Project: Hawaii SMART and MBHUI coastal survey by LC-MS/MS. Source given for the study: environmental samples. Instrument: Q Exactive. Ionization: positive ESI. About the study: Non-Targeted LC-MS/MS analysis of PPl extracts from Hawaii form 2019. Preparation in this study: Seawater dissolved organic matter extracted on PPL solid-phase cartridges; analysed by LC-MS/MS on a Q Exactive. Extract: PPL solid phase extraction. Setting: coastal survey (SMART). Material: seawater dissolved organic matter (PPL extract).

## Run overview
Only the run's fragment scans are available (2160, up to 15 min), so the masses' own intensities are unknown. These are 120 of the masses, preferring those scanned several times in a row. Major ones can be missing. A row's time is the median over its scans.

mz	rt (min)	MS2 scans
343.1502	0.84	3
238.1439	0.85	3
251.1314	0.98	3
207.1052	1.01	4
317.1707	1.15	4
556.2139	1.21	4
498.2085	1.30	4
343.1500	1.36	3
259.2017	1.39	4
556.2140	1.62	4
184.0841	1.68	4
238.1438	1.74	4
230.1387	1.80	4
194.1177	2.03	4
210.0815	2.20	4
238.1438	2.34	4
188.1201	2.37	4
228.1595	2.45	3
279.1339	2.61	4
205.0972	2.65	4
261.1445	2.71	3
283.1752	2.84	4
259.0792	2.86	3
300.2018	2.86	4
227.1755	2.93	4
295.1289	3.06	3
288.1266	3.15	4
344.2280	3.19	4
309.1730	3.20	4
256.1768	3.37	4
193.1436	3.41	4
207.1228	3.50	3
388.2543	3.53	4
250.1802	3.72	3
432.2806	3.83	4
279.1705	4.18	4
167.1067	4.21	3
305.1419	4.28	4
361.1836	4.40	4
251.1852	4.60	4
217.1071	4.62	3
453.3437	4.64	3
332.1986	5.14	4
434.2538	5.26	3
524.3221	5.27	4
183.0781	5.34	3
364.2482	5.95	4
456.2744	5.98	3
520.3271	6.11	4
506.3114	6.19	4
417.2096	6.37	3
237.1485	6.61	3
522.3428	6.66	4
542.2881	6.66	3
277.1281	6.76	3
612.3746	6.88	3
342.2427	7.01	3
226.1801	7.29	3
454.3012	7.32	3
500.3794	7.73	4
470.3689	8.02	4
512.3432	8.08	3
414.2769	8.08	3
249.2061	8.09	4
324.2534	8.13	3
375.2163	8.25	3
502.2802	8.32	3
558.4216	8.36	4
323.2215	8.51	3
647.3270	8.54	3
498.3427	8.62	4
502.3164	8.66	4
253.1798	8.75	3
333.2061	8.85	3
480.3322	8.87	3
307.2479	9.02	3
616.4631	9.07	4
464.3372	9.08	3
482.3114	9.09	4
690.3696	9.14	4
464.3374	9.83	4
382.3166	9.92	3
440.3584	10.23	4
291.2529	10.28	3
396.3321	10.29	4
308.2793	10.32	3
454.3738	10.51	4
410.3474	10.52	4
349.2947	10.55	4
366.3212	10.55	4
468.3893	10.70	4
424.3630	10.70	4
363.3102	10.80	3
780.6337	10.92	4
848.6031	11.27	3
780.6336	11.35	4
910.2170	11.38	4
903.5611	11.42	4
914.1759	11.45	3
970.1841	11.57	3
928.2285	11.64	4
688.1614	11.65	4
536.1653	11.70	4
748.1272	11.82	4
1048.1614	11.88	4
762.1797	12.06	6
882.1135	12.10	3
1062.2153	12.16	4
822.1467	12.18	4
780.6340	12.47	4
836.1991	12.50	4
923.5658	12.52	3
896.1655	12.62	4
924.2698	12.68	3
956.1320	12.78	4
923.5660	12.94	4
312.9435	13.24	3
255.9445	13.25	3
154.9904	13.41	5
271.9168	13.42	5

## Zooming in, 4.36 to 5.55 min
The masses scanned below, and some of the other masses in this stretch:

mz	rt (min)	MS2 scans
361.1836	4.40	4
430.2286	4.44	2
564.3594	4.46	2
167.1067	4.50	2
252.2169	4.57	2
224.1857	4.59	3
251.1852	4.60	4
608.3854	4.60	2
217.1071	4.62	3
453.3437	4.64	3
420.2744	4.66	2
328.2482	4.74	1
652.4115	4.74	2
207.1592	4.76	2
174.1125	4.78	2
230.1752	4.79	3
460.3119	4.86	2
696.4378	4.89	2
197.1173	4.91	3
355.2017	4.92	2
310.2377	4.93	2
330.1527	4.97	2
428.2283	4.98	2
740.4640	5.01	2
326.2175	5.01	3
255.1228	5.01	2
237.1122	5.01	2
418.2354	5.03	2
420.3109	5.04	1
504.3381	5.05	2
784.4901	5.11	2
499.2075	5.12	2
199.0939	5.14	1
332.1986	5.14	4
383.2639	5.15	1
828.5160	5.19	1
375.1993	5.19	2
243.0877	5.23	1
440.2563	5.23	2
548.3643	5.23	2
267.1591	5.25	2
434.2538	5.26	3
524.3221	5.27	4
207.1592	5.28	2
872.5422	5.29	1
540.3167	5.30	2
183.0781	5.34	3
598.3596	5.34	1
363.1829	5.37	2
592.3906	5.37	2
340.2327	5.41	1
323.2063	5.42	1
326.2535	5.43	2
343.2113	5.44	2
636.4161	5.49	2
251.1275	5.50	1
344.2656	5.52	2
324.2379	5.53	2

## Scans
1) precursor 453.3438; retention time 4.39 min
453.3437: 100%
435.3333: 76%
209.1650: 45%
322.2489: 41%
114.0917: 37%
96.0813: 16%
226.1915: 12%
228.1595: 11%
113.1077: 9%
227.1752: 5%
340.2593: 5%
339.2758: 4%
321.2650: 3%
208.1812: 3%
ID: The ion is C24H45N4O4+. Estimated probability 0.99. Likely class: Lactams.
Peaks: 453.3437: C24H45N4O4+ (precursor); 435.3333: C24H43N4O3+ (loss of H2O); 340.2593: C18H34N3O3+ (loss of C6H11NO); 339.2758: C18H35N4O2+ (loss of C6H10O2); 322.2489: C18H32N3O2+ (loss of C6H13NO2); 228.1595: C12H22NO3+; 227.1752: C12H23N2O2+; 226.1915: C12H24N3O+; 209.1650: C12H21N2O+; 114.0917: C6H12NO+; 113.1077: C6H13N2+; 96.0813: C6H10N+

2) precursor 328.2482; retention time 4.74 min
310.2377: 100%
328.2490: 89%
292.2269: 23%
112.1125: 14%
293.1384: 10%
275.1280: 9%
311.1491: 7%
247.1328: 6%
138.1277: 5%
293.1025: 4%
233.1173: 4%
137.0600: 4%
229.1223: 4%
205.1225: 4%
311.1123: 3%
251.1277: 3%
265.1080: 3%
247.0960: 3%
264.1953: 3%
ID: Ion C18H34NO4+, likely [M+H]+ of C18H33NO4; structure open. Estimated probability 0.82.
Peaks: 328.2490: C18H34NO4+ (precursor); 310.2377: C18H32NO3+ (loss of H2O); 292.2269: C18H30NO2+ (loss of 2 H2O); 138.1277: C9H16N+ (loss of C9H18O4); 112.1125: C7H14N+

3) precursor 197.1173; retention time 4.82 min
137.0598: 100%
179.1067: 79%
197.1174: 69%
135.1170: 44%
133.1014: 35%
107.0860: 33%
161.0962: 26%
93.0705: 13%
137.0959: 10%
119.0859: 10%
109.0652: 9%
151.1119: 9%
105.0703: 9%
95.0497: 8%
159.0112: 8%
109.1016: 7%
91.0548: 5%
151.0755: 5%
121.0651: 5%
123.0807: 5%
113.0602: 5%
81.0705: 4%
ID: [M+H]+ of C11H16O3; best candidate, uncertain: Loliolide, CC1(C)CC(O)CC2(C)OC(=O)C=C12. Estimated probability 0.62.
Peaks: 197.1174: C11H17O3+ (precursor); 179.1067: C11H15O2+ (loss of H2O); 161.0962: C11H13O+ (loss of 2 H2O); 151.1119: C10H15O+ (loss of CH2O2); 151.0755: C9H11O2+ (loss of C2H6O); 137.0959: C9H13O+ (loss of C2H4O2); 137.0598: C8H9O2+ (loss of C3H8O); 135.1170: C10H15+ (loss of CH2O3); 133.1014: C10H13+ (loss of CH2O2 + H2O); 123.0807: C8H11O+ (loss of C3H6O2); 121.0651: C8H9O+ (loss of C3H8O2); 119.0859: C9H11+ (loss of C2H6O3); 113.0602: C6H9O2+ (loss of C5H8O); 109.1016: C8H13+ (loss of C3H4O3); 109.0652: C7H9O+ (loss of C4H8O2); 107.0860: C8H11+ (loss of C3H6O3); 105.0703: C8H9+ (loss of C3H8O3); 95.0497: C6H7O+ (loss of C5H10O2); 93.0705: C7H9+ (loss of C4H8O3); 91.0548: C7H7+ (loss of C4H10O3); 81.0705: C6H9+ (loss of C5H8O3)
Possible structures for C11H16O3 [M+H]+ (probability): Loliolide, CC1(C)CC(O)CC2(C)OC(=O)C=C12 (62%); none of these (38%)

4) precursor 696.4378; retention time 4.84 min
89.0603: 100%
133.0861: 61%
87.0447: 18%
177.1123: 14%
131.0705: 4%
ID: [M+NH4]+ of C30H62O16, probably HO-PEG15-OH, OCCOCCOCCOCCOCCOCCOCCOCCOCCOCCOCCOCCOCCOCCOCCO. Estimated probability 0.89. Likely class: Organooxygen compounds.
Peaks: 177.1123: C8H17O4+ (*CCOCCOCCOCCO); 133.0861: C6H13O3+ (*CCOCCOCCO); 131.0705: C6H11O3+; 89.0603: C4H9O2+ (*CCOCCO); 87.0447: C4H7O2+
Possible structures for C30H62O16 [M+NH4]+ (probability): HO-PEG15-OH, OCCOCCOCCOCCOCCOCCOCCOCCOCCOCCOCCOCCOCCOCCOCCO (89%); none of these (11%)

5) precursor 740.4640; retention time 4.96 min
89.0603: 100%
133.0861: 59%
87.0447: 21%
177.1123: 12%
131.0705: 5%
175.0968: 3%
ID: [M+NH4]+ of C32H66O17, probably HO-PEG16-OH, OCCOCCOCCOCCOCCOCCOCCOCCOCCOCCOCCOCCOCCOCCOCCOCCO. Estimated probability 0.84.
Peaks: 177.1123: C8H17O4+ (*CCOCCOCCOCCO); 133.0861: C6H13O3+ (*CCOCCOCCO); 131.0705: C6H11O3+; 89.0603: C4H9O2+ (*CCOCCO); 87.0447: C4H7O2+
Possible structures for C32H66O17 [M+NH4]+ (probability): HO-PEG16-OH, OCCOCCOCCOCCOCCOCCOCCOCCOCCOCCOCCOCCOCCOCCOCCOCCO (84%); none of these (16%)

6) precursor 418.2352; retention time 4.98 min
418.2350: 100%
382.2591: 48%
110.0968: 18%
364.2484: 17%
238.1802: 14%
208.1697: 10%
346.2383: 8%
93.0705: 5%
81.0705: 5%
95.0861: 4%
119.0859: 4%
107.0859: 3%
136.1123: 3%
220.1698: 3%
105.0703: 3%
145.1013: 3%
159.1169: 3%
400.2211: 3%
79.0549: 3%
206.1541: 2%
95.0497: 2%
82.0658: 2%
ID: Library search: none. Formula: undetermined. Neutral losses: HCl to 382.2591. By mass alone: 159.1169 C12H15+, 145.1013 C11H13+, 136.1123 C9H14N+, 119.0859 C9H11+, 110.0968 C7H12N+, 107.0859 C8H11+, 105.0703 C8H9+, 95.0861 C7H11+, 93.0705 C7H9+, 81.0705 C6H9+, 79.0549 C6H7+.

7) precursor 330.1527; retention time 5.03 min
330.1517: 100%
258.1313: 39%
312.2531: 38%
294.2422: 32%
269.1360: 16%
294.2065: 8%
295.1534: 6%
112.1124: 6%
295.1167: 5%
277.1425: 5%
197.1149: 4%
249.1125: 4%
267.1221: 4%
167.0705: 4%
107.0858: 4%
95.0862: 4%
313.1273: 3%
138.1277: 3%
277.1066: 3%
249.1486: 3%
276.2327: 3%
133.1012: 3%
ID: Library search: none. Formula: undetermined. Neutral losses: H2O + NH3 to 295.1167. By mass alone: 138.1277 C9H16N+, 133.1012 C10H13+, 112.1124 C7H14N+, 107.0858 C8H11+, 95.0862 C7H11+.

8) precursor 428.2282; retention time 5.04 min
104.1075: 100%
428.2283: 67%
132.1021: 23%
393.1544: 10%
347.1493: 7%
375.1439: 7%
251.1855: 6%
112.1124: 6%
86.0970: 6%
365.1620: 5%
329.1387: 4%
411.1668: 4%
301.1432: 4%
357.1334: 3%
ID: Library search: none. Tentative formulas, best first: C21H34NO8+ 0.76. Assuming C21H34NO8+: peaks explained: 347.1493 C19H23O6+, 329.1387 C19H21O5+, 251.1855 C12H27O5+.

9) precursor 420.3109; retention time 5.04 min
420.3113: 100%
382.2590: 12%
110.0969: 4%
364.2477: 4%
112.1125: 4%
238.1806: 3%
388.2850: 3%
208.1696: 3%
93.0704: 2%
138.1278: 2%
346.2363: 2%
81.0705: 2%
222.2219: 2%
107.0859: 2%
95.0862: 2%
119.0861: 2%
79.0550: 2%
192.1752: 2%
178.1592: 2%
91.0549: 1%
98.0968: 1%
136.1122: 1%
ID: Tentative composition C25H42NO4+. Estimated probability 0.77.
Peaks: 420.3113: C25H42NO4+ (precursor); 388.2850: C24H38NO3+ (loss of CH4O); 238.1806: C14H24NO2+ (loss of C11H18O2); 222.2219: C15H28N+ (loss of C10H14O4); 208.1696: C13H22NO+; 192.1752: C13H22N+; 178.1592: C12H20N+; 138.1278: C9H16N+; 136.1122: C9H14N+; 119.0861: C9H11+; 112.1125: C7H14N+; 110.0969: C7H12N+; 107.0859: C8H11+; 98.0968: C6H12N+; 95.0862: C7H11+; 93.0704: C7H9+; 91.0549: C7H7+; 81.0705: C6H9+; 79.0550: C6H7+

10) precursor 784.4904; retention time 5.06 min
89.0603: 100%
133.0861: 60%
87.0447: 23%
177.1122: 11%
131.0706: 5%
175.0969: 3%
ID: [M+NH4]+ of C34H70O18, probably HO-PEG17-OH, OCCOCCOCCOCCOCCOCCOCCOCCOCCOCCOCCOCCOCCOCCOCCOCCOCCO. Estimated probability 0.87.
Peaks: 177.1122: C8H17O4+ (*CCOCCOCCOCCO); 133.0861: C6H13O3+ (*CCOCCOCCO); 131.0706: C6H11O3+; 89.0603: C4H9O2+ (*CCOCCO); 87.0447: C4H7O2+
Possible structures for C34H70O18 [M+NH4]+ (probability): HO-PEG17-OH, OCCOCCOCCOCCOCCOCCOCCOCCOCCOCCOCCOCCOCCOCCOCCOCCOCCO (87%); none of these (13%)

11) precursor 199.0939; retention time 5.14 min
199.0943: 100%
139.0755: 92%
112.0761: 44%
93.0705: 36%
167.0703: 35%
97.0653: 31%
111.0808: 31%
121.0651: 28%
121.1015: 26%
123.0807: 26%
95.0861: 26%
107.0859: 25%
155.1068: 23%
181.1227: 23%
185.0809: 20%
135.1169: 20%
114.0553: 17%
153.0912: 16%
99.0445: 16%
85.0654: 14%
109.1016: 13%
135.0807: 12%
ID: Tentative composition C8H16NaO4+. A better scan would help confirm this. Estimated probability 0.74.
Peaks: 199.0943: C8H16NaO4+ (precursor); 139.0755: C8H11O2+; 123.0807: C8H11O+; 121.0651: C8H9O+; 111.0808: C7H11O+; 107.0859: C8H11+; 99.0445: C5H7O2+; 97.0653: C6H9O+; 95.0861: C7H11+; 93.0705: C7H9+; 85.0654: C5H9O+ (loss of C3H7NaO3)

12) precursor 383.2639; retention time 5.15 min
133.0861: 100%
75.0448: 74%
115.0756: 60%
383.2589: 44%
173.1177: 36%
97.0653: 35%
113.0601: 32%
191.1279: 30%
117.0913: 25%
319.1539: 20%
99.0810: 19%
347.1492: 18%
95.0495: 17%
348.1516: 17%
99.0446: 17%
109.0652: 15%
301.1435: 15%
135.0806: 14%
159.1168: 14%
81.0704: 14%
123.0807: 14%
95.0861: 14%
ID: Ion C18H39O8+, likely [M+H]+ of C18H38O8; structure open. Estimated probability 0.81.
Peaks: 191.1279: C9H19O4+ (loss of C9H20O4); 173.1177: C9H17O3+; 159.1168: C12H15+; 135.0806: C9H11O+; 133.0861: C6H13O3+; 123.0807: C8H11O+; 117.0913: C6H13O2+; 115.0756: C6H11O2+; 113.0601: C6H9O2+; 109.0652: C7H9O+; 99.0810: C6H11O+; 99.0446: C5H7O2+; 97.0653: C6H9O+; 95.0861: C7H11+; 95.0495: C6H7O+; 81.0704: C6H9+; 75.0448: C3H7O2+

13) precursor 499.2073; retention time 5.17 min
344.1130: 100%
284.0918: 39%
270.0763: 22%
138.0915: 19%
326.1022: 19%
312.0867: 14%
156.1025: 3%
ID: Tentative composition C26H31N2O8+. Estimated probability 0.71.
Peaks: 344.1130: C18H18NO6+ (loss of C8H13NO2); 326.1022: C18H16NO5+ (loss of C8H15NO3); 312.0867: C17H14NO5+ (loss of C9H17NO3); 284.0918: C16H14NO4+; 270.0763: C15H12NO4+; 138.0915: C8H12NO+

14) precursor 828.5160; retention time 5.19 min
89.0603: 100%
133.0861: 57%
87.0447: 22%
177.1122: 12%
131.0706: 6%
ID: [M+NH4]+ of C36H74O19, probably OCCOCCOCCOCCOCCOCCOCCOCCOCCOCCOCCOCCOCCOCCOCCOCCOCCOCCO. Estimated probability 0.70.
Peaks: 177.1122: C8H17O4+ (*CCOCCOCCOCCO); 133.0861: C6H13O3+ (*CCOCCOCCO); 131.0706: C6H11O3+; 89.0603: C4H9O2+ (*CCOCCO); 87.0447: C4H7O2+
Possible structures for C36H74O19 [M+NH4]+ (probability): OCCOCCOCCOCCOCCOCCOCCOCCOCCOCCOCCOCCOCCOCCOCCOCCOCCOCCO (70%); none of these (30%)

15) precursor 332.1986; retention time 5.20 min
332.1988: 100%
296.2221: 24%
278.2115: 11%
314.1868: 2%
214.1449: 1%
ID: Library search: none. Tentative formulas, best first: C17H31ClNO3+ 0.19. Neutral losses: HCl to 296.2221.

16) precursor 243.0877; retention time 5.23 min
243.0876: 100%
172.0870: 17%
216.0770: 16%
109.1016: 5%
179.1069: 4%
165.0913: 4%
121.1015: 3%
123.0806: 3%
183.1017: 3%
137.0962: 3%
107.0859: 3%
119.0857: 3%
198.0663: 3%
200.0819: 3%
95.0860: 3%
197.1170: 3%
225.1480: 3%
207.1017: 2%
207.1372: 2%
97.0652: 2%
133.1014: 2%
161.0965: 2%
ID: Likely lumichrome, Cc1cc2nc3[nH]c(=O)[nH]c(=O)c3nc2cc1C or a close isomer (C12H10N4O2, [M+H]+).

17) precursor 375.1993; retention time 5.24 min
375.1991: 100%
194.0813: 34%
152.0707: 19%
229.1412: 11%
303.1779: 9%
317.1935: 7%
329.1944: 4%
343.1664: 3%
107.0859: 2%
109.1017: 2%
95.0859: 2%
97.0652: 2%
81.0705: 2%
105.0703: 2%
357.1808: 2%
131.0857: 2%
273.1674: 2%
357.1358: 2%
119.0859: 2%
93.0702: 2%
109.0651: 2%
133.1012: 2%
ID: Tentative composition C16H32NaO8+. A better scan would help confirm this.

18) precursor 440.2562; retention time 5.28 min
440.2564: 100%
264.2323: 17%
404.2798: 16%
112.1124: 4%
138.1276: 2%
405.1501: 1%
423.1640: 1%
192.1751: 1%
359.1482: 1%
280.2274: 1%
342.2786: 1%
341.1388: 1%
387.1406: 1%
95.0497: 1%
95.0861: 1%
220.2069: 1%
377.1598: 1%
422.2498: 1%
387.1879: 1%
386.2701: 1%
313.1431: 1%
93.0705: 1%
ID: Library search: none. Formula: undetermined. Neutral losses: HCl to 404.2798. By mass alone: 138.1276 C9H16N+, 112.1124 C7H14N+, 95.0861 C7H11+, 95.0497 C6H7O+.

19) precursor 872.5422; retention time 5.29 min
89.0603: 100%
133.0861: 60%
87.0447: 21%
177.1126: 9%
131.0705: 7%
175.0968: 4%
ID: [M+NH4]+ of C38H78O20, probably OCCOCCOCCOCCOCCOCCOCCOCCOCCOCCOCCOCCOCCOCCOCCOCCOCCOCCOCCO. Estimated probability 0.73. Likely class: Organooxygen compounds.
Peaks: 177.1126: C8H17O4+ (*CCOCCOCCOCCO); 175.0968: C8H15O4+; 133.0861: C6H13O3+ (*CCOCCOCCO); 131.0705: C6H11O3+; 89.0603: C4H9O2+ (*CCOCCO); 87.0447: C4H7O2+
Possible structures for C38H78O20 [M+NH4]+ (probability): OCCOCCOCCOCCOCCOCCOCCOCCOCCOCCOCCOCCOCCOCCOCCOCCOCCOCCOCCO (73%); none of these (27%)

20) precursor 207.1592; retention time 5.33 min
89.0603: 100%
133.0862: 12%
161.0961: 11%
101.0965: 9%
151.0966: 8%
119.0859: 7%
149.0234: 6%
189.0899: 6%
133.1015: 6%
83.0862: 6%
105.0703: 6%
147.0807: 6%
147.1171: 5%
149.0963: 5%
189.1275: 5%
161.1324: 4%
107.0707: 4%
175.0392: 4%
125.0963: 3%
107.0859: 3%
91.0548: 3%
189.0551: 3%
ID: Tentatively Triethylene glycol monobutyl ether, CCCCOCCOCCOCCO or a related isomer (C10H22O4, [M+H]+). Estimated probability 0.63.
Peaks: 151.0966: C6H15O4+ (loss of C4H8); 133.0862: C6H13O3+ (loss of C4H10O); 119.0859: C9H11+; 105.0703: C8H9+; 101.0965: C6H13O+ (loss of C4H10O3); 89.0603: C4H9O2+ (loss of C6H14O2); 83.0862: C6H11+

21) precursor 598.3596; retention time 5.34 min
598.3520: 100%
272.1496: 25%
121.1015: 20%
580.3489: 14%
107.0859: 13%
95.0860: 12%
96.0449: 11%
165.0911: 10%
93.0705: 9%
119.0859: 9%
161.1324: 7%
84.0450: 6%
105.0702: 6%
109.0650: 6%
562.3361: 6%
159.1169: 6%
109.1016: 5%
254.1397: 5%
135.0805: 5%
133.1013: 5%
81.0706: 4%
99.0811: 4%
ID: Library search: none. Tentative formulas, best first: C31H52NO10+ 0.88. Assuming C31H52NO10+: fragments: 580.3489 C31H50NO9+, 272.1496 C13H22NO5+, 254.1397 C13H20NO4+, 165.0911 C10H13O2+, 161.1324 C12H17+, 159.1169 C12H15+, 135.0805 C9H11O+, 133.1013 C10H13+, 121.1015 C9H13+, 119.0859 C9H11+, 109.1016 C8H13+, 109.0650 C7H9O+, 107.0859 C8H11+, 105.0702 C8H9+, 99.0811 C6H11O+, 96.0449 C5H6NO+, 95.0860 C7H11+, 93.0705 C7H9+, 84.0450 C4H6NO+, 81.0706 C6H9+. Neutral losses: H2O to 580.3489.

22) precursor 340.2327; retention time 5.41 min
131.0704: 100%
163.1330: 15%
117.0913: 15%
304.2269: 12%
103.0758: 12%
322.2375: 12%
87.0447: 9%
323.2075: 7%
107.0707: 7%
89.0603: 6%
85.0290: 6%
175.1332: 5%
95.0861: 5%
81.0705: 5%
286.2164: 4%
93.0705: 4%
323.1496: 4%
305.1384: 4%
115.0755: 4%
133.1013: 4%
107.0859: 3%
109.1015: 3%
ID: Tentative composition C15H34NO7+. Estimated probability 0.59.
Peaks: 323.2075: C15H31O7+ (loss of NH3); 175.1332: C9H19O3+ (loss of C6H15NO4); 163.1330: C8H19O3+ (loss of C7H15NO4); 131.0704: C6H11O3+; 117.0913: C6H13O2+; 107.0707: C4H11O3+; 103.0758: C5H11O2+; 95.0861: C7H11+; 93.0705: C7H9+; 89.0603: C4H9O2+; 87.0447: C4H7O2+; 85.0290: C4H5O2+; 81.0705: C6H9+

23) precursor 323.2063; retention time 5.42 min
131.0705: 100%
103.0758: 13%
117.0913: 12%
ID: Ion C15H31O7+, likely [M+H]+ of C15H30O7; structure open. Estimated probability 0.82.
Peaks: 131.0705: C6H11O3+ (loss of C9H20O4); 117.0913: C6H13O2+; 103.0758: C5H11O2+

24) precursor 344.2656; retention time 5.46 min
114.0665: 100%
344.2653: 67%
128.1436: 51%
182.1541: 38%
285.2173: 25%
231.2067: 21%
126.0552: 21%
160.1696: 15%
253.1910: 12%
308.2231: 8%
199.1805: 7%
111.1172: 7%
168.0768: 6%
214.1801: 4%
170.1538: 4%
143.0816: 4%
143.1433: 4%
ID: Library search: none. Tentative formulas, best first: C16H34N5O3+ 0.88. Top candidate: [M+H]+ of C16H33N5O3. Assuming C16H34N5O3+: fragments: 285.2173 C15H29N2O3+, 253.1910 C14H25N2O2+, 231.2067 C12H27N2O2+, 214.1801 C12H24NO2+, 199.1805 C11H23N2O+, 182.1541 C11H20NO+, 170.1538 C10H20NO+, 168.0768 C7H10N3O2+, 160.1696 C9H22NO+, 128.1436 C8H18N+, 126.0552 C6H8NO2+, 114.0665 C4H8N3O+, 111.1172 C8H15+.

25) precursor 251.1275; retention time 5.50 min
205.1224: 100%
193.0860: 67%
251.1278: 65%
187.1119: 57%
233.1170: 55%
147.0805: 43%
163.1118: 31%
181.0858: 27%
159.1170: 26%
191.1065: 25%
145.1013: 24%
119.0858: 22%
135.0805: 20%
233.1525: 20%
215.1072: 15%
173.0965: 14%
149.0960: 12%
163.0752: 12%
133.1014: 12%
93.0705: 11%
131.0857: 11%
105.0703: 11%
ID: The ion is C14H19O4+. A better scan would help confirm this. Estimated probability 0.94.
Peaks: 251.1278: C14H19O4+ (precursor); 233.1170: C14H17O3+ (loss of H2O); 215.1072: C14H15O2+ (loss of 2 H2O); 205.1224: C13H17O2+ (loss of CH2O2); 193.0860: C11H13O3+ (loss of C3H6O); 191.1065: C12H15O2+ (loss of C2H4O2); 187.1119: C13H15O+ (loss of CH2O2 + H2O); 181.0858: C10H13O3+ (loss of C4H6O); 173.0965: C12H13O+ (loss of C2H6O3); 163.1118: C11H15O+ (loss of C3H4O3); 163.0752: C10H11O2+ (loss of C4H8O2); 159.1170: C12H15+ (loss of C2H4O4); 149.0960: C10H13O+ (loss of C4H6O3); 147.0805: C10H11O+ (loss of C4H8O3); 145.1013: C11H13+ (loss of C3H6O4); 135.0805: C9H11O+ (loss of C5H8O3); 133.1014: C10H13+ (loss of C4H6O4); 131.0857: C10H11+ (loss of C4H8O4); 119.0858: C9H11+ (loss of C5H8O4); 105.0703: C8H9+ (loss of C6H10O4); 93.0705: C7H9+ (loss of C7H10O4)

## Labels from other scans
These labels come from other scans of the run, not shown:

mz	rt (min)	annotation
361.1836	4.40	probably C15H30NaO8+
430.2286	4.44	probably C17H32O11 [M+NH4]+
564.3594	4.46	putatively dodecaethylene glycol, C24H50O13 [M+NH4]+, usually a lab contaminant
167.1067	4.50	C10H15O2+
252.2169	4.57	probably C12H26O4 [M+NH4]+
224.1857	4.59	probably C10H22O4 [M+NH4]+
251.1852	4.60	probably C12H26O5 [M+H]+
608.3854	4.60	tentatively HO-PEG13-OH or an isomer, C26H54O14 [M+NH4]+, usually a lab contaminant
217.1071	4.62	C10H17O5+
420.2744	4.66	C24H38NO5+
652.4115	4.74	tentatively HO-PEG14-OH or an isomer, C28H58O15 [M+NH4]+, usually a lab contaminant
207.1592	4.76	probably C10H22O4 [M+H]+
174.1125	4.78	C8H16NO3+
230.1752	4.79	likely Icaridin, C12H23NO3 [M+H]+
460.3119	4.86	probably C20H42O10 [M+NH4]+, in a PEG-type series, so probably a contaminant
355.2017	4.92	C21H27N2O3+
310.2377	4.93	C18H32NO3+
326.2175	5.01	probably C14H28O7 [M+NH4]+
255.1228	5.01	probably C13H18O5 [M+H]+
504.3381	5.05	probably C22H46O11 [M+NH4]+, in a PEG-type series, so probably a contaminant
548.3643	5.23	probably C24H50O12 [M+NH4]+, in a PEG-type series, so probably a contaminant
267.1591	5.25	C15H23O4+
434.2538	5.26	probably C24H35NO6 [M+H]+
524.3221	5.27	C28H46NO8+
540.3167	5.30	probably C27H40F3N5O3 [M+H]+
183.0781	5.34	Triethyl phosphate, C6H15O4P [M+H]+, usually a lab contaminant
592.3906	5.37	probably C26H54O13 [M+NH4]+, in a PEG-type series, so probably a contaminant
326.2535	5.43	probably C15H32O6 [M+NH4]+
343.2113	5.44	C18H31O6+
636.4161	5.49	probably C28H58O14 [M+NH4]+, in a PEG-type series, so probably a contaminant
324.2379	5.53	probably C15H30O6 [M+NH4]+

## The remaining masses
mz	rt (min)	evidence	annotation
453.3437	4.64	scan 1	C24H45N4O4+
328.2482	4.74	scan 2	probably C18H33NO4 [M+H]+
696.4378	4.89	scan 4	likely HO-PEG15-OH, C30H62O16 [M+NH4]+, usually a lab contaminant
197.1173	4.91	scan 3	tentatively Loliolide, C11H16O3 [M+H]+
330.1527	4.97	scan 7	not assigned
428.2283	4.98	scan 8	not assigned
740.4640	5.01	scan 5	likely HO-PEG16-OH, C32H66O17 [M+NH4]+, usually a lab contaminant
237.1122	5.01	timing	probably [M+H-H2O]+ of the molecule that gives 255.1228 (C13H18O5)
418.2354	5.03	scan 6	not assigned
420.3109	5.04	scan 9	tentatively C25H42NO4+
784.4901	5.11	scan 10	likely HO-PEG17-OH, C34H70O18 [M+NH4]+, usually a lab contaminant
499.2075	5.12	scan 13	tentatively C26H31N2O8+
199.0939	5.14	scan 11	tentatively C8H16NaO4+
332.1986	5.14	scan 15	not assigned
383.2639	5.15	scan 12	probably C18H38O8 [M+H]+
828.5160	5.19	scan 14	likely OCCOCCOCCOCCOCCOCCOCCOCCOCCOCCOCCOCCOCCOCCOCCOCCOCCOCCO, C36H74O19 [M+NH4]+, usually a lab contaminant
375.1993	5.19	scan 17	tentatively C16H32NaO8+
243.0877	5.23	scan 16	likely lumichrome or an isomer, C12H10N4O2 [M+H]+
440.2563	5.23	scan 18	not assigned
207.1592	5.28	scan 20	tentatively Triethylene glycol monobutyl ether or an isomer, C10H22O4 [M+H]+, usually a lab contaminant
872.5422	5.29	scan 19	likely OCCOCCOCCOCCOCCOCCOCCOCCOCCOCCOCCOCCOCCOCCOCCOCCOCCOCCOCCO, C38H78O20 [M+NH4]+, usually a lab contaminant
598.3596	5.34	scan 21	not assigned
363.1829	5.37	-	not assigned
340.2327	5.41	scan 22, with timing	probably [M+NH4]+ of the molecule that gives 323.2063 (C15H30O7)
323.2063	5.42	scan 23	probably C15H30O7 [M+H]+
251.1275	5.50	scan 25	probably C14H19O4+
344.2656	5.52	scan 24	not assigned

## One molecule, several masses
- At 5.01 min, 2 masses probably come from one molecule, C13H18O5: 255.1228 [M+H]+ and 237.1122 [M+H-H2O]+.
- At 5.42 min, 2 masses probably come from one molecule, C15H30O7: 323.2063 [M+H]+ and 340.2327 [M+NH4]+.